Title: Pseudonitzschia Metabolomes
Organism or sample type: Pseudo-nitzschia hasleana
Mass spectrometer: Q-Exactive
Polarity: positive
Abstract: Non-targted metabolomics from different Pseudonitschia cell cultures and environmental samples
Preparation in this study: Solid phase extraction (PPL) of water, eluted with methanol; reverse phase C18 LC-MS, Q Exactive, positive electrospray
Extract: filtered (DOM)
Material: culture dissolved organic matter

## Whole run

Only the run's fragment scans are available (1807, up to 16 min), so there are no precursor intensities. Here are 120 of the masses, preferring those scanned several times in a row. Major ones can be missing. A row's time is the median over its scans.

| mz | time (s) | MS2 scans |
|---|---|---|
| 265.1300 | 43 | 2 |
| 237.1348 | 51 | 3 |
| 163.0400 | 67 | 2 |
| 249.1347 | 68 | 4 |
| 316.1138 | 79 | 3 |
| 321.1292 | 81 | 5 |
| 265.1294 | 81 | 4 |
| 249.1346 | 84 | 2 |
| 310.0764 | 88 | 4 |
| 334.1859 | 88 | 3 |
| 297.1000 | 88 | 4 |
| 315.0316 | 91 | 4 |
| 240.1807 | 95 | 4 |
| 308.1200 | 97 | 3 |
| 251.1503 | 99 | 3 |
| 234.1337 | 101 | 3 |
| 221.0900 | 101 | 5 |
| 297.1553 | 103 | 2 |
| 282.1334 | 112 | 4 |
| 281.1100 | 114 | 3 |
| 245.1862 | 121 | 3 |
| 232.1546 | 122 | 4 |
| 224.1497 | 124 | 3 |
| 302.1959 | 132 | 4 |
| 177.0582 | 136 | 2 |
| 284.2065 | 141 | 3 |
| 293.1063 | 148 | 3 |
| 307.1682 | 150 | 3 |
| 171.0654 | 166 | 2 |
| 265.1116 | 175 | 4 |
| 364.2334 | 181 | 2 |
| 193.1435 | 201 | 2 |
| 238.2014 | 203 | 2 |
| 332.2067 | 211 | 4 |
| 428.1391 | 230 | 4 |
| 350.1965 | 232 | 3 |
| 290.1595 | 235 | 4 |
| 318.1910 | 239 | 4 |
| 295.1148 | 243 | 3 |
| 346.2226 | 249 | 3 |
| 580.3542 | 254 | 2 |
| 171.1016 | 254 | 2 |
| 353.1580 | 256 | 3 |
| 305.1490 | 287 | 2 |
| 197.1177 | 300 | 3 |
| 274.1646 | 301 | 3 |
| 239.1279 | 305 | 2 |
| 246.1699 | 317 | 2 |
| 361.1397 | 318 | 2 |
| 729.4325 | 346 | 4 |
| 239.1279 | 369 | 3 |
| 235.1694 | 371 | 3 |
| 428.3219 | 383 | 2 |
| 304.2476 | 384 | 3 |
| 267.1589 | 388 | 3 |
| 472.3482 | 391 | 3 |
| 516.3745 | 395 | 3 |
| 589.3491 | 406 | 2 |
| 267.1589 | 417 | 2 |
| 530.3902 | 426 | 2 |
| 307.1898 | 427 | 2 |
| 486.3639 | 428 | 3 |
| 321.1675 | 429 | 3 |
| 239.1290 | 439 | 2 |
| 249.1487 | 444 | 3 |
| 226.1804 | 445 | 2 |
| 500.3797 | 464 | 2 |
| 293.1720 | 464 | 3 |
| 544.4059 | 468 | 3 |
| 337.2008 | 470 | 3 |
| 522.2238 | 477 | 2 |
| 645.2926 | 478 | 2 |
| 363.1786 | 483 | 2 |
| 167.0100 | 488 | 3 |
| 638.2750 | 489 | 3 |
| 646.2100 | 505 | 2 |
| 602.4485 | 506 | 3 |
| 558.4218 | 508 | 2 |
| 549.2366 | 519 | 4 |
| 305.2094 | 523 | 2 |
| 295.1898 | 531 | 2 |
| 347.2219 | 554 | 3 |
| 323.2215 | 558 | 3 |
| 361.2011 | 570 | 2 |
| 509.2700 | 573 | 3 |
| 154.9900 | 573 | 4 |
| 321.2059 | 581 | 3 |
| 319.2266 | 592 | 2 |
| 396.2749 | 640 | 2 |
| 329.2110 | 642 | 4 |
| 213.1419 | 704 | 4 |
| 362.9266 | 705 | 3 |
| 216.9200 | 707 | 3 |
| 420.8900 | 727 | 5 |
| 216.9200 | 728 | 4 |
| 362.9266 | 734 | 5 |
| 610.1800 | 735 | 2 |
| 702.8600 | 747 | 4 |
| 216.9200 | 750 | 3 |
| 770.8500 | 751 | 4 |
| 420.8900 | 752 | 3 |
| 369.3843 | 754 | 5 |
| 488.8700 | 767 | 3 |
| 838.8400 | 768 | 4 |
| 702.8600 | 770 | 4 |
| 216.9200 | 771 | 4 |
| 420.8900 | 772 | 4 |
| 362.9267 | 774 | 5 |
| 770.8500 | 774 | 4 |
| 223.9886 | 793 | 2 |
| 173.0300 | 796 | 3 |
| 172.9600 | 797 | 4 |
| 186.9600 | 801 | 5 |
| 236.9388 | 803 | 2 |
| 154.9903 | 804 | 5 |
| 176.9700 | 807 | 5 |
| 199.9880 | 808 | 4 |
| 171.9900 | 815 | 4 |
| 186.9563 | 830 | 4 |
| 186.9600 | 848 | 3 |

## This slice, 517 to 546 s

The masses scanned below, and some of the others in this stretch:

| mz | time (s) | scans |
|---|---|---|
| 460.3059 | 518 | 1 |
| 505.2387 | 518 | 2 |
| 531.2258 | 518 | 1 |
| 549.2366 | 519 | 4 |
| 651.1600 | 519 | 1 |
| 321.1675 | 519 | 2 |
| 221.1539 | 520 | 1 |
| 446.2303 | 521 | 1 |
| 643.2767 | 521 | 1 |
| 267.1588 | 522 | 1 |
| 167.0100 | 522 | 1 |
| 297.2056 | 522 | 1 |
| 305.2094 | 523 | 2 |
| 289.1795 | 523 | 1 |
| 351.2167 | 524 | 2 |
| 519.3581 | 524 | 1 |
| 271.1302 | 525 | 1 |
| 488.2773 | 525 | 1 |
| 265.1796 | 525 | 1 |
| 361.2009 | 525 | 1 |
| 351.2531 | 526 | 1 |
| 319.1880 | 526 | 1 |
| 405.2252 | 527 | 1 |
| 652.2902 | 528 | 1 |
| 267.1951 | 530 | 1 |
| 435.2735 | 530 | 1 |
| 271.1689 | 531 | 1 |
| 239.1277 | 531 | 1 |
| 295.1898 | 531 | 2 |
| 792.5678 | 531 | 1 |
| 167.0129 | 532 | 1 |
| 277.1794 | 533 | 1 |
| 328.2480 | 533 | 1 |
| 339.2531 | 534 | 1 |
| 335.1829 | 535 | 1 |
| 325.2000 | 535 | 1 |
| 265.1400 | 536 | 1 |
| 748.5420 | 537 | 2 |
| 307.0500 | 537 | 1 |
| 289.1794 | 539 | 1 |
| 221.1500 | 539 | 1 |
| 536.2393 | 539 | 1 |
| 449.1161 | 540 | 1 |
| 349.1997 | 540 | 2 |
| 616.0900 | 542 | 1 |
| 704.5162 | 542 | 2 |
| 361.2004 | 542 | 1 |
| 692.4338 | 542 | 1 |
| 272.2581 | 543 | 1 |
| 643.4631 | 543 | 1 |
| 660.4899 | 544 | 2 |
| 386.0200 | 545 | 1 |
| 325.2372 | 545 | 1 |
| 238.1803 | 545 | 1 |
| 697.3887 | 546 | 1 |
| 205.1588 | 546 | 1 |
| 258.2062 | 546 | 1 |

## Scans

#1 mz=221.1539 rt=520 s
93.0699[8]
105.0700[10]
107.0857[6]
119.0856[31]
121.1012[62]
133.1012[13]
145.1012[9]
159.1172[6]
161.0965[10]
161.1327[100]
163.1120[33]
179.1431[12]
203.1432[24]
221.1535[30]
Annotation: The ion is C14H21O2+. Confidence 1.00.
Fragment ions:
221.1535: C14H21O2+ (precursor)
203.1432: C14H19O+
179.1431: C12H19O+
163.1120: C11H15O+
161.1327: C12H17+
161.0965: C11H13O+
159.1172: C12H15+
145.1012: C11H13+
133.1012: C10H13+
121.1012: C9H13+
119.0856: C9H11+
107.0857: C8H11+
105.0700: C8H9+
93.0699: C7H9+

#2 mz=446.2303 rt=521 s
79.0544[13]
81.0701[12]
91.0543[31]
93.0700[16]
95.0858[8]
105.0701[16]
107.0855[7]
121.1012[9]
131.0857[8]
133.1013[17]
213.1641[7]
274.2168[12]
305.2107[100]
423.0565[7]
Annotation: LPE 16:4, C21H36NO7P, [M+H]+; lysophosphatidylethanolamine by its class-specific fragments. Double-bond position and branching are not determined.
Fragment ions:
305.2107: C19H29O3+
274.2168: C18H28NO+
213.1641: C16H21+
133.1013: C10H13+
131.0857: C10H11+
121.1012: C9H13+
107.0855: C8H11+
105.0701: C8H9+
95.0858: C7H11+
93.0700: C7H9+
91.0543: C7H7+
81.0701: C6H9+
79.0544: C6H7+

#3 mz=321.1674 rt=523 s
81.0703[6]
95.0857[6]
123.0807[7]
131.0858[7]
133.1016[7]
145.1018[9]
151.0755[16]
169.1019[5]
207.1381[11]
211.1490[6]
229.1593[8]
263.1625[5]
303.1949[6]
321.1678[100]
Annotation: Ion formula probably C16H26NaO5+. Confidence 0.80.
Fragment ions:
321.1678: C16H26NaO5+ (precursor)
263.1625: C14H24NaO3+
229.1593: C16H21O+
207.1381: C13H19O2+
169.1019: C13H13+
151.0755: C9H11O2+
145.1018: C11H13+
133.1016: C10H13+
131.0858: C10H11+
123.0807: C8H11O+
95.0857: C7H11+
81.0703: C6H9+

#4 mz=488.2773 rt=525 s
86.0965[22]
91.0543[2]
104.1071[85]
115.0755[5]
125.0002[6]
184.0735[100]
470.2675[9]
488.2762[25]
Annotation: Fragments are those of a lysophosphatidylcholine. Mass fits LPC 16:4, C24H42NO7P, as [M+H]+.
Fragment ions:
488.2762: C24H43NO7P+ (precursor)
470.2675: C24H41NO6P+
184.0735: C5H15NO4P+
125.0002: C2H6O4P+
115.0755: C6H11O2+
104.1071: C5H14NO+
86.0965: C5H12N+

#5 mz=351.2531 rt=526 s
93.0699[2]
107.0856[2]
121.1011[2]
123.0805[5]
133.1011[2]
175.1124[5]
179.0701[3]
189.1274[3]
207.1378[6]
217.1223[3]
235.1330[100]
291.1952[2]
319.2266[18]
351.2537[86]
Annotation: Ion C21H35O4+, likely [M+H]+ of C21H34O4; structure open. Confidence 0.74.
Fragment ions:
351.2537: C21H35O4+ (precursor)
319.2266: C20H31O3+
235.1330: C14H19O3+
207.1378: C13H19O2+
175.1124: C12H15O+
123.0805: C8H11O+

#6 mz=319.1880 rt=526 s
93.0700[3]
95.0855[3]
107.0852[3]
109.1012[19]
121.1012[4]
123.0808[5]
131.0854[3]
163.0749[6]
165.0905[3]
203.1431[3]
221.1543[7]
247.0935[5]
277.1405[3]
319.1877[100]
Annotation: Ion formula probably C17H28NaO4+. A better scan would help confirm this. Confidence 0.88.
Fragment ions:
319.1877: C17H28NaO4+ (precursor)
277.1405: C14H22NaO4+
247.0935: C12H16NaO4+
221.1543: C14H21O2+
203.1431: C14H19O+
165.0905: C10H13O2+
163.0749: C10H11O2+
131.0854: C10H11+
123.0808: C8H11O+
121.1012: C9H13+
109.1012: C8H13+
107.0852: C8H11+
95.0855: C7H11+
93.0700: C7H9+

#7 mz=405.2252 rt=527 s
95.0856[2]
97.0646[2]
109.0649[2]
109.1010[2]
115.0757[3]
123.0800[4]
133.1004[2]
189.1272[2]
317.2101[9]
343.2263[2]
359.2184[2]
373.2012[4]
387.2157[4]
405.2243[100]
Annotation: Ion formula probably C21H34NaO6+. Confidence 0.85.
Fragment ions:
405.2243: C21H34NaO6+ (precursor)
387.2157: C21H32NaO5+
359.2184: C20H32NaO4+
317.2101: C18H30NaO3+
189.1272: C13H17O+
133.1004: C10H13+
123.0800: C8H11O+
115.0757: C6H11O2+
109.1010: C8H13+
109.0649: C7H9O+
97.0646: C6H9O+
95.0856: C7H11+

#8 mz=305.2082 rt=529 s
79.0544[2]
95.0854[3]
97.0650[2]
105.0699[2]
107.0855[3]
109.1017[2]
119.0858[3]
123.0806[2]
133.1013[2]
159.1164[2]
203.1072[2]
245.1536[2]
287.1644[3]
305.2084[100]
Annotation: Low-mass fragments fit 123.0806 C8H11O+, 109.1017 C8H13+, 107.0855 C8H11+, 105.0699 C8H9+, 97.0650 C6H9O+, 95.0854 C7H11+, 79.0544 C6H7+.

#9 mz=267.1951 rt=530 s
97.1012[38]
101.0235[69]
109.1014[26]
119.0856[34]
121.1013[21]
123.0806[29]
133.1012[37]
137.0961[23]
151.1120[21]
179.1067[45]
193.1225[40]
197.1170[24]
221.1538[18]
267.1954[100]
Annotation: The ion is C16H27O3+. Confidence 1.00.
Fragment ions:
267.1954: C16H27O3+ (precursor)
221.1538: C14H21O2+
197.1170: C11H17O3+
193.1225: C12H17O2+
179.1067: C11H15O2+
151.1120: C10H15O+
137.0961: C9H13O+
133.1012: C10H13+
123.0806: C8H11O+
121.1013: C9H13+
119.0856: C9H11+
109.1014: C8H13+
101.0235: C4H5O3+
97.1012: C7H13+

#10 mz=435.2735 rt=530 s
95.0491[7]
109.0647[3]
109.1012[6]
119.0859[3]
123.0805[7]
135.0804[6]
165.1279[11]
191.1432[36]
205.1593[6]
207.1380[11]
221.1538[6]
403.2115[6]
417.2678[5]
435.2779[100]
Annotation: Low-mass fragments fit 165.1279 C11H17O+, 135.0804 C9H11O+, 123.0805 C8H11O+, 119.0859 C9H11+, 109.1012 C8H13+, 109.0647 C7H9O+, 95.0491 C6H7O+. Formula candidates: C25H39O6+, score 0.37.

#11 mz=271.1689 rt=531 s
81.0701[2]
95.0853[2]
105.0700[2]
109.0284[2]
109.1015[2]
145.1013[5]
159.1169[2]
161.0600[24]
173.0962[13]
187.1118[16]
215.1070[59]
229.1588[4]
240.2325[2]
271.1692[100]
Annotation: The ion is C18H23O2+. Confidence 1.00.
Fragment ions:
271.1692: C18H23O2+ (precursor)
229.1588: C16H21O+
215.1070: C14H15O2+
187.1118: C13H15O+
173.0962: C12H13O+
161.0600: C10H9O2+
145.1013: C11H13+

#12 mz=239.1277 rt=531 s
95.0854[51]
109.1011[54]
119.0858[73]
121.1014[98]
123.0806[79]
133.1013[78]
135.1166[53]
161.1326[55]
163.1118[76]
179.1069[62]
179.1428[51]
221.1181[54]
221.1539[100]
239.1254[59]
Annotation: Mass differences fit H2O to 221.1181, C2H4O2 to 179.1069. Low-mass fragments fit 163.1118 C11H15O+, 161.1326 C12H17+, 135.1166 C10H15+, 133.1013 C10H13+, 123.0806 C8H11O+, 121.1014 C9H13+, 119.0858 C9H11+, 109.1011 C8H13+, 95.0854 C7H11+.

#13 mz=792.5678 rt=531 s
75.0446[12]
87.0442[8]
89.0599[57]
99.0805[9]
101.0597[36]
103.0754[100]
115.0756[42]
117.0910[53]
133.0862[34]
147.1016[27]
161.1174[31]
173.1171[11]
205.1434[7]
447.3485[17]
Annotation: Ion formula probably C38H82NO15+. Confidence 0.53.
Fragment ions:
205.1434: C10H21O4+
173.1171: C9H17O3+
161.1174: C8H17O3+
147.1016: C7H15O3+
133.0862: C6H13O3+
117.0910: C6H13O2+
115.0756: C6H11O2+
103.0754: C5H11O2+
101.0597: C5H9O2+
99.0805: C6H11O+
89.0599: C4H9O2+
87.0442: C4H7O2+
75.0446: C3H7O2+

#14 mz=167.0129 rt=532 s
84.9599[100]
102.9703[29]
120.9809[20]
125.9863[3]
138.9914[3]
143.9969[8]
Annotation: Reads as inorganic or metal-containing ion. Confidence 0.80.

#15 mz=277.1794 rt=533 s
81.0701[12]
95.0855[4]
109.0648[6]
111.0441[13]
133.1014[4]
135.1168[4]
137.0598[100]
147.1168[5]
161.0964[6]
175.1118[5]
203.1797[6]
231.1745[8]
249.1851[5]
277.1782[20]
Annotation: The ion is C17H25O3+. Confidence 1.00.
Fragment ions:
277.1782: C17H25O3+ (precursor)
249.1851: C16H25O2+
231.1745: C16H23O+
203.1797: C15H23+
175.1118: C12H15O+
161.0964: C11H13O+
147.1168: C11H15+
137.0598: C8H9O2+
135.1168: C10H15+
111.0441: C6H7O2+
109.0648: C7H9O+
95.0855: C7H11+
81.0701: C6H9+

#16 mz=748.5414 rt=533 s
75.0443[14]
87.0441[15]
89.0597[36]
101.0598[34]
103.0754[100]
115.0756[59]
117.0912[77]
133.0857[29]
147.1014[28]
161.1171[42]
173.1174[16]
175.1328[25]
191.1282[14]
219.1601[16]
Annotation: Ion C36H78NO14+, likely [M+NH4]+ of C36H74O14; structure open. Confidence 0.78. Class: Organooxygen compounds.
Fragment ions:
219.1601: C11H23O4+
191.1282: C9H19O4+
175.1328: C9H19O3+
173.1174: C9H17O3+
161.1171: C8H17O3+
147.1014: C7H15O3+
133.0857: C6H13O3+
117.0912: C6H13O2+
115.0756: C6H11O2+
103.0754: C5H11O2+
101.0598: C5H9O2+
89.0597: C4H9O2+
87.0441: C4H7O2+
75.0443: C3H7O2+

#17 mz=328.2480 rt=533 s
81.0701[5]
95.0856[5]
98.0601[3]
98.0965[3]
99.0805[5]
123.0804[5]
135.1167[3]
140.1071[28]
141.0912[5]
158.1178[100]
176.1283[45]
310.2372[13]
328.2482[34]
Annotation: [M+H]+ of C18H33NO4; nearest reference CC(C)CC1NC(=O)CCCCCCCC(C)OC(=O)CC1O, or a close isomer.
Fragment ions:
328.2482: C18H34NO4+ (precursor)
310.2372: C18H32NO3+
176.1283: C8H18NO3+
158.1178: C8H16NO2+
140.1071: C8H14NO+
135.1167: C10H15+
123.0804: C8H11O+

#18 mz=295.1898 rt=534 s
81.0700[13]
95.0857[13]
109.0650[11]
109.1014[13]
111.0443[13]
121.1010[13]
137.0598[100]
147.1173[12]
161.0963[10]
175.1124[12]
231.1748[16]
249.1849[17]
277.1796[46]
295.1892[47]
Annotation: The ion is C17H27O4+. Confidence 0.99.
Fragment ions:
295.1892: C17H27O4+ (precursor)
277.1796: C17H25O3+
249.1849: C16H25O2+
231.1748: C16H23O+
175.1124: C12H15O+
161.0963: C11H13O+
147.1173: C11H15+
137.0598: C8H9O2+
121.1010: C9H13+
111.0443: C6H7O2+
109.1014: C8H13+
109.0650: C7H9O+
95.0857: C7H11+
81.0700: C6H9+

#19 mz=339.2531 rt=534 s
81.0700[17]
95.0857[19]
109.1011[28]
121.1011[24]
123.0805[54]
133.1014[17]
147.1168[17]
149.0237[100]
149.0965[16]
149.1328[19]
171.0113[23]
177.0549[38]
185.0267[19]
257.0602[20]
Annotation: Ion C20H35O4+, likely [M+H]+ of C20H34O4; structure open. Confidence 0.88.
Fragment ions:
149.1328: C11H17+
149.0965: C10H13O+
147.1168: C11H15+
133.1014: C10H13+
123.0805: C8H11O+
121.1011: C9H13+
109.1011: C8H13+
95.0857: C7H11+
81.0700: C6H9+

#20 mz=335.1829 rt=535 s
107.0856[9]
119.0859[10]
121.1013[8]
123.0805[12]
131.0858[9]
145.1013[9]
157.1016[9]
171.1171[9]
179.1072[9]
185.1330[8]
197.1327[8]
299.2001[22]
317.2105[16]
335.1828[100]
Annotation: Ion formula probably C17H28NaO5+. Confidence 0.65.
Fragment ions:
335.1828: C17H28NaO5+ (precursor)
197.1327: C15H17+
185.1330: C14H17+
179.1072: C11H15O2+
171.1171: C13H15+
157.1016: C12H13+
145.1013: C11H13+
131.0858: C10H11+
123.0805: C8H11O+
121.1013: C9H13+
119.0859: C9H11+
107.0856: C8H11+

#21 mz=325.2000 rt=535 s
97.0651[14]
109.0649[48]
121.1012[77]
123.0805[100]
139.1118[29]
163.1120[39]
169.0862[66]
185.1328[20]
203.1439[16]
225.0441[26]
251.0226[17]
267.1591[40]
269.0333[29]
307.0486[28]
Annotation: The ion is C18H29O5+. Confidence 0.99.
Fragment ions:
267.1591: C15H23O4+
203.1439: C14H19O+
169.0862: C9H13O3+
163.1120: C11H15O+
139.1118: C9H15O+
123.0805: C8H11O+
121.1012: C9H13+
109.0649: C7H9O+
97.0651: C6H9O+

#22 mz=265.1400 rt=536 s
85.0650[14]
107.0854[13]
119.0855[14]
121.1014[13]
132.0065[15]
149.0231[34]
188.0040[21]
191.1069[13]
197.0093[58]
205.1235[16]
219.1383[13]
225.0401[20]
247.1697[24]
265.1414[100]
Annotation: Low-mass fragments fit 121.1014 C9H13+, 107.0854 C8H11+, 85.0650 C5H9O+.

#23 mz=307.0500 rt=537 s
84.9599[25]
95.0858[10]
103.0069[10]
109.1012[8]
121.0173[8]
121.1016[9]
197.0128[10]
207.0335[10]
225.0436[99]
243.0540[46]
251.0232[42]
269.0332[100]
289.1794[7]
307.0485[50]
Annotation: Reads as metal adduct ion. Confidence 0.87.

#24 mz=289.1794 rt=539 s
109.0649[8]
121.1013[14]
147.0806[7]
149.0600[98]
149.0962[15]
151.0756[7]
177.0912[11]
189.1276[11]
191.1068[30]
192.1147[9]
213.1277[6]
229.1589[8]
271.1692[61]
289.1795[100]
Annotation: The ion is C18H25O3+. Confidence 1.00.
Fragment ions:
289.1795: C18H25O3+ (precursor)
271.1692: C18H23O2+
229.1589: C16H21O+
213.1277: C15H17O+
191.1068: C12H15O2+
189.1276: C13H17O+
177.0912: C11H13O2+
151.0756: C9H11O2+
149.0962: C10H13O+
149.0600: C9H9O2+
147.0806: C10H11O+
121.1013: C9H13+
109.0649: C7H9O+

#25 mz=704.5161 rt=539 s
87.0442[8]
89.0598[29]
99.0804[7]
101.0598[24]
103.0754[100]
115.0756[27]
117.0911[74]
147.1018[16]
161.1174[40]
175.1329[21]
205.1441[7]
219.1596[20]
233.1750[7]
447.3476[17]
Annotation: Ion C34H74NO13+, likely [M+NH4]+ of C34H70O13; structure open. Confidence 0.73. Class: Organooxygen compounds.
Fragment ions:
233.1750: C12H25O4+
219.1596: C11H23O4+
205.1441: C10H21O4+
175.1329: C9H19O3+
161.1174: C8H17O3+
147.1018: C7H15O3+
117.0911: C6H13O2+
115.0756: C6H11O2+
103.0754: C5H11O2+
101.0598: C5H9O2+
99.0804: C6H11O+
89.0598: C4H9O2+
87.0442: C4H7O2+

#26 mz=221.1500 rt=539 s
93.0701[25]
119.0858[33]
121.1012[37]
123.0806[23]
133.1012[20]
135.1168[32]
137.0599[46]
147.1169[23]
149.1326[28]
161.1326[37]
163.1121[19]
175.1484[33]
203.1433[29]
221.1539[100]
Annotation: No annotation.

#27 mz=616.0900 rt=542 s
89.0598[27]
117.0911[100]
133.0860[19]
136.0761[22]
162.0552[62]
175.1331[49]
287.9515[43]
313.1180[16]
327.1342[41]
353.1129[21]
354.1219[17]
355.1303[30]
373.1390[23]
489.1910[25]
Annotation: Low-mass fragments fit 136.0761 C8H10NO+, 133.0860 C6H13O3+, 117.0911 C6H13O2+, 89.0598 C4H9O2+.

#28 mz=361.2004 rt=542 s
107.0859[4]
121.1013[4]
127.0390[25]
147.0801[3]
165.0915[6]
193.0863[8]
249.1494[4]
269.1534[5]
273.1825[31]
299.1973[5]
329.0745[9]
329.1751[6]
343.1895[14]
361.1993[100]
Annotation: The ion is C21H29O5+. A better scan would help confirm this. Confidence 0.91.
Fragment ions:
361.1993: C21H29O5+ (precursor)
329.1751: C20H25O4+
269.1534: C18H21O2+
249.1494: C15H21O3+
193.0863: C11H13O3+
165.0915: C10H13O2+
147.0801: C10H11O+
127.0390: C6H7O3+
121.1013: C9H13+
107.0859: C8H11+

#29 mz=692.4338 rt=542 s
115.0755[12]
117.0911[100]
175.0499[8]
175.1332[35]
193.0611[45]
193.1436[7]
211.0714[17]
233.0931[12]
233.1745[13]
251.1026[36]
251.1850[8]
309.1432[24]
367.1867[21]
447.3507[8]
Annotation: Ion formula probably C33H62N3O12+. Confidence 0.61.
Fragment ions:
367.1867: C18H27N2O6+
251.1850: C12H27O5+
251.1026: C12H15N2O4+
233.1745: C12H25O4+
233.0931: C12H13N2O3+
211.0714: C9H11N2O4+
193.1436: C9H21O4+
193.0611: C9H9N2O3+
175.1332: C9H19O3+
175.0499: C9H7N2O2+
117.0911: C6H13O2+
115.0755: C6H11O2+

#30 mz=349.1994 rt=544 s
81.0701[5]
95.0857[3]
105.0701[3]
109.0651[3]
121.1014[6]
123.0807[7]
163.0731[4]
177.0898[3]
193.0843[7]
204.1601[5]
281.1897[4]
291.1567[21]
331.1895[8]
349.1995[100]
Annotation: Ion formula probably C18H30NaO5+. Confidence 0.65.
Fragment ions:
349.1995: C18H30NaO5+ (precursor)
331.1895: C18H28NaO4+
291.1567: C15H24NaO4+
193.0843: C9H14NaO3+
163.0731: C8H12NaO2+
123.0807: C8H11O+
121.1014: C9H13+
109.0651: C7H9O+
105.0701: C8H9+
95.0857: C7H11+
81.0701: C6H9+

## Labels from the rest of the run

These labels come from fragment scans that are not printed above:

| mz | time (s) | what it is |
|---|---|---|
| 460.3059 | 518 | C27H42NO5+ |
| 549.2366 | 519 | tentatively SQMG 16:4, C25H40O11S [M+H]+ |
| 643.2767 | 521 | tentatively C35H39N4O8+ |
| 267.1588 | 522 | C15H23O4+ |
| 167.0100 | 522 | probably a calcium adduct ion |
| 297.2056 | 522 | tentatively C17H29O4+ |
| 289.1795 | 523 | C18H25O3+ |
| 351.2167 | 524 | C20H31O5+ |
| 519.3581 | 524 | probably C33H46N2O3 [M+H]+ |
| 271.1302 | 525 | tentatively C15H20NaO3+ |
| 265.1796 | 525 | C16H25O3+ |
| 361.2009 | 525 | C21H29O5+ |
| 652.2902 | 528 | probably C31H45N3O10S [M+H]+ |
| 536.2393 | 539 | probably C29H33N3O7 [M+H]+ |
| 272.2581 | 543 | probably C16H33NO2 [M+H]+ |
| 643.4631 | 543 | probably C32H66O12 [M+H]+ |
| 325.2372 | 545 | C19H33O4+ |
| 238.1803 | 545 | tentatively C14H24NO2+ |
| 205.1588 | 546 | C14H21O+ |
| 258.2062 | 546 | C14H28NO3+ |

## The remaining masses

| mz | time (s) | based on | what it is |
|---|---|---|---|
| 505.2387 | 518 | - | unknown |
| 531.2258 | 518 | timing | probably [M+H-H2O]+ of the molecule that gives 549.2366 (tentatively SQMG 16:4) |
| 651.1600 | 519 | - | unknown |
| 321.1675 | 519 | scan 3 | tentatively C16H26NaO5+ |
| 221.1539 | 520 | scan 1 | C14H21O2+ |
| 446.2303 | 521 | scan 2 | LPE 16:4, C21H36NO7P [M+H]+ |
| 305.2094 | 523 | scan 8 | unknown |
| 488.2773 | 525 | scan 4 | LPC 16:4, C24H42NO7P [M+H]+ |
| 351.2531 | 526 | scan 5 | probably C21H34O4 [M+H]+ |
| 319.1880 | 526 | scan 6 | tentatively C17H28NaO4+ |
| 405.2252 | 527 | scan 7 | tentatively C21H34NaO6+ |
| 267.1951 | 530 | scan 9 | C16H27O3+ |
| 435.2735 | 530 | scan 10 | unknown |
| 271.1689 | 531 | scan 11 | C18H23O2+ |
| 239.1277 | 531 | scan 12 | unknown |
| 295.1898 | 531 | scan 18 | C17H27O4+ |
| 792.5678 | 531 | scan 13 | tentatively C38H82NO15+ |
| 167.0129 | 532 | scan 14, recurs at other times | probably an inorganic or metal-containing ion (perhaps background, or a peak's tail) |
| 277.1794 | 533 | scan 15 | C17H25O3+ |
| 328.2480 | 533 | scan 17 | tentatively CC(C)CC1NC(=O)CCCCCCCC(C)OC(=O)CC1O or an isomer, C18H33NO4 [M+H]+ |
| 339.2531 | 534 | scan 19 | probably C20H34O4 [M+H]+ |
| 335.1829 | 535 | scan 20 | tentatively C17H28NaO5+ |
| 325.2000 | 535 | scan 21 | C18H29O5+ |
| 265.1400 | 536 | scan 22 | unknown |
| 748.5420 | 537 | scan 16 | probably C36H74O14 [M+NH4]+ |
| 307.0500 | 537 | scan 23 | probably a metal adduct ion |
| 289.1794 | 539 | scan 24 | C18H25O3+ |
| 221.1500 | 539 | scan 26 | unknown |
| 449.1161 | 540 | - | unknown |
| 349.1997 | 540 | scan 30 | tentatively C18H30NaO5+ |
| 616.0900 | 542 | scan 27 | unknown |
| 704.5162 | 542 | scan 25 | probably C34H70O13 [M+NH4]+ |
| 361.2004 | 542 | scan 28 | probably C21H29O5+ |
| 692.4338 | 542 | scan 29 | tentatively C33H62N3O12+ |
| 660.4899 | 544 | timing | probably [M+NH4]+ of the molecule that gives 643.4631 (C32H66O12) |
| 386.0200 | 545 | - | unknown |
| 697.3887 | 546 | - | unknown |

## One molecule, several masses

- At 519 s, 2 masses probably come from one molecule, tentatively SQMG 16:4 (C25H40O11S): 549.2366 [M+H]+ and 531.2258 [M+H-H2O]+.
- At 543 s, 2 masses probably come from one molecule, C32H66O12: 643.4631 [M+H]+ and 660.4899 [M+NH4]+.